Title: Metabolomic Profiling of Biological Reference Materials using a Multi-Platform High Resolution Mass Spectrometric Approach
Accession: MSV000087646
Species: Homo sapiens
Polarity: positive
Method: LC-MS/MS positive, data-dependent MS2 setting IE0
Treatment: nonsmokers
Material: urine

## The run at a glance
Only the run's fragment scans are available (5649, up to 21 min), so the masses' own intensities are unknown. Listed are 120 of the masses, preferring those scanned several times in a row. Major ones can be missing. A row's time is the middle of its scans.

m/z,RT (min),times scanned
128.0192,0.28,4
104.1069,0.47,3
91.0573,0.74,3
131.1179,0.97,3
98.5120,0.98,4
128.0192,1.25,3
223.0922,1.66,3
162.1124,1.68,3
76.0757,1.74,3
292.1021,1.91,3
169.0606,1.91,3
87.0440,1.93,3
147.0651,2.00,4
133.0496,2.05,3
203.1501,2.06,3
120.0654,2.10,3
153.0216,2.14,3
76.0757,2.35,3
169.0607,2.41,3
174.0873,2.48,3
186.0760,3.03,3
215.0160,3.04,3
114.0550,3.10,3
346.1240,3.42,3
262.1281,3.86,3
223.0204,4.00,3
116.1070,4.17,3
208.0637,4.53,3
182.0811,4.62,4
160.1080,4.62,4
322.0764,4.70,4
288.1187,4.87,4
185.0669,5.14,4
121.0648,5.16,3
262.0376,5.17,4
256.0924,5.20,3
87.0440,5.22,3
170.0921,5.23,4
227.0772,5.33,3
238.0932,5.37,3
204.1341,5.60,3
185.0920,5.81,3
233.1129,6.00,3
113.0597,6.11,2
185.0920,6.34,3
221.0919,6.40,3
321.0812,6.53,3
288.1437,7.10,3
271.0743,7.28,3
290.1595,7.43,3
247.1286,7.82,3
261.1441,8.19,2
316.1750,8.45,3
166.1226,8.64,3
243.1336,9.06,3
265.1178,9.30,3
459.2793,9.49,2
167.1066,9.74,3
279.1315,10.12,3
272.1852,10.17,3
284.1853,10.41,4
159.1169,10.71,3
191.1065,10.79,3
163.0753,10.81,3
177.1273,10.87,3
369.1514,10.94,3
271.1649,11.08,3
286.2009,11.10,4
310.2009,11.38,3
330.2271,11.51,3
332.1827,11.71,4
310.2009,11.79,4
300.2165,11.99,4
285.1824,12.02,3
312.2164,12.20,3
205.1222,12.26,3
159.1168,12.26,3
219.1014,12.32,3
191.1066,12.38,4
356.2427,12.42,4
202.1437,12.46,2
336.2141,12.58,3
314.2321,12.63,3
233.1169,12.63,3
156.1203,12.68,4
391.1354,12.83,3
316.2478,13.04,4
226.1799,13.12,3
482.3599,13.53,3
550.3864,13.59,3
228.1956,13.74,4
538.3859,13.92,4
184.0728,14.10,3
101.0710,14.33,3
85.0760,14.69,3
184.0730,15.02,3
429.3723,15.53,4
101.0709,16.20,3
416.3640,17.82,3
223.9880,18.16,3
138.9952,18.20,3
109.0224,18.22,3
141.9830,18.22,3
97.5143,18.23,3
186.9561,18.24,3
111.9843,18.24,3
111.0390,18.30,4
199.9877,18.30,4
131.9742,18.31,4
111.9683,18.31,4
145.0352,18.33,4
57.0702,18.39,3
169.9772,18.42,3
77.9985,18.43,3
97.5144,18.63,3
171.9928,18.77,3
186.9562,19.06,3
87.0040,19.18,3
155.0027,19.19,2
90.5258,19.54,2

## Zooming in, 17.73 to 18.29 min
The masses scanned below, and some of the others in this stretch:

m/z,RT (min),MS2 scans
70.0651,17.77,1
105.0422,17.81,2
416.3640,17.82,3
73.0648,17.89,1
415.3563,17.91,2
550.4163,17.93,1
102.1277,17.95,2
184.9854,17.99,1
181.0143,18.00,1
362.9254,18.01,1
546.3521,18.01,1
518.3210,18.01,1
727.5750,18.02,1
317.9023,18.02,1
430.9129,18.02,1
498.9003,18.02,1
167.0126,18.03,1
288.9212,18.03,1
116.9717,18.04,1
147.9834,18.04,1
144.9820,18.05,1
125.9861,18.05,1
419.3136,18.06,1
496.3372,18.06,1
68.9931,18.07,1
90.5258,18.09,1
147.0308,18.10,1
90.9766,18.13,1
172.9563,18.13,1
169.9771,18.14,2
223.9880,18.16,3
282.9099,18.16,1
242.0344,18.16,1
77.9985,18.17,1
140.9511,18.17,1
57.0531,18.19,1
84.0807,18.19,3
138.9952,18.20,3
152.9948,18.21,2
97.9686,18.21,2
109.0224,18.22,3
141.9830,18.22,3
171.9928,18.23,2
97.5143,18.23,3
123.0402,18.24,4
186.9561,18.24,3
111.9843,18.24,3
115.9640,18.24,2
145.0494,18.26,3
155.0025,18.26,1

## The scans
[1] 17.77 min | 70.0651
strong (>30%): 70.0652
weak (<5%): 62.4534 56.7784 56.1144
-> Ion formula C4H8N+; adduct and structure open. Possibly formed in the source.

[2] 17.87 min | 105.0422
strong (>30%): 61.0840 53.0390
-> Ion formula C4H6N2Na+; adduct and structure open. This ion alone may not settle the call.

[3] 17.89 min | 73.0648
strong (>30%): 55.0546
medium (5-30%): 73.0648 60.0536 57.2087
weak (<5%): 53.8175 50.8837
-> Ion C4H9O+, likely [M+H]+ of C4H8O; structure open. A better scan would help confirm this.
Peaks: m/z 73.0648 C4H9O+ (precursor); m/z 55.0546 C4H7+ (loss of H2O)
Structure candidates for C4H8O [M+H]+, most likely first: Butanone, CCC(C)=O: 0.28; 2-methylpropanal, CC(C)C=O: 0.12; Tetrahydrofuran, C1CCOC1: 0.06; 3-Buten-1-ol, C=CCCO: 0.05; Cyclobutanol, OC1CCC1: 0.03; not listed: 0.46

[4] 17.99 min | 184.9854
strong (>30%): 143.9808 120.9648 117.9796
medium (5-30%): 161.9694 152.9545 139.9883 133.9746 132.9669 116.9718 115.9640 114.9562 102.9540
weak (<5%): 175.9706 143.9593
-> Reads as inorganic or metal-containing ion. A better scan would help confirm this.

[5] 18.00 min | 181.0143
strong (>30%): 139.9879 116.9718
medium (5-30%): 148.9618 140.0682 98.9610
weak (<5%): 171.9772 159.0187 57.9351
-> Reads as inorganic or metal-containing ion.

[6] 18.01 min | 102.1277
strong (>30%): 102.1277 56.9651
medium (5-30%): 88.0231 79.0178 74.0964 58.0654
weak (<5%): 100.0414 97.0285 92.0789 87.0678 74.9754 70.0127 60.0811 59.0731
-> Ion formula C6H16N+; adduct and structure open. A better scan would help confirm this.

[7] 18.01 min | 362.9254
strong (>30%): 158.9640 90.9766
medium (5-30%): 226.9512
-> Reads as salt cluster ion.

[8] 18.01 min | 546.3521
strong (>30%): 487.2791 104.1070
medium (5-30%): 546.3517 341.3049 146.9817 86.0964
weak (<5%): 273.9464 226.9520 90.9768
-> Ion C26H54NNaO7P+, likely [M+Na]+ of C26H54NO7P; structure open. Likely class: Glycerophospholipids.
Peaks: m/z 546.3517 C26H54NNaO7P+ (precursor); m/z 487.2791 C23H45NaO7P+ (loss of C3H9N); m/z 341.3049 C21H41O3+; m/z 146.9817 C2H5NaO4P+; m/z 104.1070 C5H14NO+; m/z 86.0964 C5H12N+

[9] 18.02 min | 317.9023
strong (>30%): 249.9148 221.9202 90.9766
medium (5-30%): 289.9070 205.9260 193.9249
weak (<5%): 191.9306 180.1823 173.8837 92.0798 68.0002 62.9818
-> Reads as inorganic or metal-containing ion.

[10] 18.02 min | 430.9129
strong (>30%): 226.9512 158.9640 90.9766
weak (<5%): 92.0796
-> Reads as salt cluster ion.

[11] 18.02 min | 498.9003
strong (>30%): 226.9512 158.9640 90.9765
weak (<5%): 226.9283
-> Reads as salt cluster ion.

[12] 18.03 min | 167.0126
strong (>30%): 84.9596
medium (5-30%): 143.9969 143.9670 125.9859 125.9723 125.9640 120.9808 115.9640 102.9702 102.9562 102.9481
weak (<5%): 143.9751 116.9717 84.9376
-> Reads as inorganic or metal-containing ion.

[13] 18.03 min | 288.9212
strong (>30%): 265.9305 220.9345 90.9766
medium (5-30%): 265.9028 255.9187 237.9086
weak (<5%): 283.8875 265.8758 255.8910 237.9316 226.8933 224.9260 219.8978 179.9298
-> Reads as inorganic or metal-containing ion.

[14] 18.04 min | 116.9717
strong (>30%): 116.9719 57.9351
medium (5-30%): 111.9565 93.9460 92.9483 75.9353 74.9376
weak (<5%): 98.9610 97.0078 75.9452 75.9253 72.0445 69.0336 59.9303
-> Reads as inorganic or metal-containing ion.

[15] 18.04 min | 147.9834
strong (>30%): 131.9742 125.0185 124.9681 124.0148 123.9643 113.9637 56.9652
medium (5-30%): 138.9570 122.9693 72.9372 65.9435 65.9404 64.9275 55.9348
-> Reads as inorganic or metal-containing ion.

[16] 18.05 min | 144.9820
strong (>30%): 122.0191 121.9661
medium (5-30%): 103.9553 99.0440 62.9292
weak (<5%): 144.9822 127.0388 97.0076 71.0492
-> Reads as inorganic or metal-containing ion. A better scan would help confirm this.

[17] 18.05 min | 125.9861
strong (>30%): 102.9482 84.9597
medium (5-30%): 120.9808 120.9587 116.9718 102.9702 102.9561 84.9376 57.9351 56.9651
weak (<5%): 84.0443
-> Reads as inorganic or metal-containing ion.

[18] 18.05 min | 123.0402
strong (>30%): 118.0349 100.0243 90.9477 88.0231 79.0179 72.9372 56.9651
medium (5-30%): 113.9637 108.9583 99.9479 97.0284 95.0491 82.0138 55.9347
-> Reads as magnesium adduct ion (MgC4H7N2O+). A better scan would help confirm this.

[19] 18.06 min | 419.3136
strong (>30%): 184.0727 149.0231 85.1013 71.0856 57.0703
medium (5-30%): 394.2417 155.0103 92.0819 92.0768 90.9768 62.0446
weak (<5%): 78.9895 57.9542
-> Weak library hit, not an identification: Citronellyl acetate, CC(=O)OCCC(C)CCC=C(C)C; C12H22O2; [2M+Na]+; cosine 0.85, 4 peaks. Tentative formulas, best first: C24H44NaO4+, score 0.09. By mass alone: 85.1013 C6H13+, 71.0856 C5H11+, 57.0703 C4H9+.

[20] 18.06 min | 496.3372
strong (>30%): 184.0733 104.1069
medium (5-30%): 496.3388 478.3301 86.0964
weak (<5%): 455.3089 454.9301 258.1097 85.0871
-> Lipid: LPC 16:0 (C24H50NO7P, [M+H]+).
Peaks: m/z 496.3388 C24H51NO7P+ (precursor); m/z 478.3301 C24H49NO6P+ (loss of H2O); m/z 184.0733 C5H15NO4P+; m/z 104.1069 C5H14NO+; m/z 86.0964 C5H12N+

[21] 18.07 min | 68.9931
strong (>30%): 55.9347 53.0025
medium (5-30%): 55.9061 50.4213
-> Reads as inorganic or metal-containing ion. A better scan would help confirm this.

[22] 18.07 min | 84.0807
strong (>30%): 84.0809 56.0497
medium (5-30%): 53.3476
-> Ion C5H10N+, likely [M+H]+ of C5H9N; structure open. A better scan would help confirm this.
Peaks: m/z 84.0809 C5H10N+ (precursor); m/z 56.0497 C3H6N+ (loss of C2H4)

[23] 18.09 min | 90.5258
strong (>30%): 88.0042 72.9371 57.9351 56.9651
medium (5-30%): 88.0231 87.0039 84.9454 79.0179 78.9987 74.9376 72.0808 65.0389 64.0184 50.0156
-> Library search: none. No formula scored well.

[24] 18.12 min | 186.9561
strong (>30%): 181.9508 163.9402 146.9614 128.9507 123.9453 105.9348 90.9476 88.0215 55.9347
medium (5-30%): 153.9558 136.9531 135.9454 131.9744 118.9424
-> Reads as inorganic or metal-containing ion.

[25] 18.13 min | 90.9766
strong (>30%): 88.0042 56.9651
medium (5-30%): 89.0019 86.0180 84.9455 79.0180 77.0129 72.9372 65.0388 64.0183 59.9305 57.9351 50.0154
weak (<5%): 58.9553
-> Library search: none. No formula scored well.

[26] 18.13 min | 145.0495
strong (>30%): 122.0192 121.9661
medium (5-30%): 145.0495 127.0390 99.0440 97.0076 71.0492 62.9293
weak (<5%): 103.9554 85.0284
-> Ion formula C6H9O4+; adduct and structure open. Much of the strong signal is not assigned to this ion.

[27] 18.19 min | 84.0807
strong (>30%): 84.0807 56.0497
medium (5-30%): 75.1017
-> Ion formula C5H10N+; adduct and structure open.
Peaks: m/z 84.0807 C5H10N+ (precursor); m/z 56.0497 C3H6N+ (loss of C2H4)
Structure candidates for C5H9N [M+H]+, most likely first: Pentanenitrile, CCCCC#N: 0.07; 2-Methylbutyronitrile, CCC(C)C#N: 0.03; not listed: 0.90

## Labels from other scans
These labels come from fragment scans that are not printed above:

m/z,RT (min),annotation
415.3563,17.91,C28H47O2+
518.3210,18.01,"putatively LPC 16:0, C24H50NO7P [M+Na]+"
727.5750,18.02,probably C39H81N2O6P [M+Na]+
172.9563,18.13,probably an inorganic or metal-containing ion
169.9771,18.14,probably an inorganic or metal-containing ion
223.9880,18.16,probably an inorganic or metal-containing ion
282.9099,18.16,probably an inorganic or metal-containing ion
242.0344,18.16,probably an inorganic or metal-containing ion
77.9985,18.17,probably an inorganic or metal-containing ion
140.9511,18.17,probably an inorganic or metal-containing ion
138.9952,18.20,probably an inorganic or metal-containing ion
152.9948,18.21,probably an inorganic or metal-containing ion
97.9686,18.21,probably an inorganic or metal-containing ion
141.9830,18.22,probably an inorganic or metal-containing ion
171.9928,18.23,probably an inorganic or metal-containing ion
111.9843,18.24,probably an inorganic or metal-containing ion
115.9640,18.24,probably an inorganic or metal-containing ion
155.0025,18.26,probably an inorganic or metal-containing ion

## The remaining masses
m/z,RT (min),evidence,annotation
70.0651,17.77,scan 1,probably C4H8N+
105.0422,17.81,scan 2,probably C4H6N2Na+
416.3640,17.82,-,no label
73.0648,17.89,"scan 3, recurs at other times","probably C4H8O [M+H]+ (perhaps background, or a peak's tail)"
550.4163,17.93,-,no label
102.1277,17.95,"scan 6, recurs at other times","probably C6H16N+ (perhaps background, or a peak's tail)"
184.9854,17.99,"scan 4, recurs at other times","probably an inorganic or metal-containing ion (perhaps background, or a peak's tail)"
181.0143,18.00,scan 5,probably an inorganic or metal-containing ion
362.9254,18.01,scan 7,probably a salt cluster ion
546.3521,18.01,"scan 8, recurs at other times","probably C26H54NO7P [M+Na]+ (perhaps background, or a peak's tail)"
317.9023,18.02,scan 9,probably an inorganic or metal-containing ion
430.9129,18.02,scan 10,probably a salt cluster ion
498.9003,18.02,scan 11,probably a salt cluster ion
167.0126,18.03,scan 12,probably an inorganic or metal-containing ion
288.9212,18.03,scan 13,probably an inorganic or metal-containing ion
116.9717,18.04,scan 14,probably an inorganic or metal-containing ion
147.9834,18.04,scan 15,probably an inorganic or metal-containing ion
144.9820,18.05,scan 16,probably an inorganic or metal-containing ion
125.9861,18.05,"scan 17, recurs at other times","probably an inorganic or metal-containing ion (perhaps background, or a peak's tail)"
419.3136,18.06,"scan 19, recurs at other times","no label (perhaps background, or a peak's tail)"
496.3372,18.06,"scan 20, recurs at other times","LPC 16:0, C24H50NO7P [M+H]+ (perhaps background, or a peak's tail)"
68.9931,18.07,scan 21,probably an inorganic or metal-containing ion
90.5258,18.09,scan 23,no label
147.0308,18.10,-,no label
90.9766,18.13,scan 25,no label
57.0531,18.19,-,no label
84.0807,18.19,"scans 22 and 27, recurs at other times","probably C5H9N [M+H]+ (perhaps background, or a peak's tail)"
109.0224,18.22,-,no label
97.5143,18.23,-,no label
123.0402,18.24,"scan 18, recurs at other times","probably a magnesium adduct ion (perhaps background, or a peak's tail)"
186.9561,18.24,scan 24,probably an inorganic or metal-containing ion
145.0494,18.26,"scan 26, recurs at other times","probably C6H9O4+ (the spectrum may be mixed) (perhaps background, or a peak's tail)"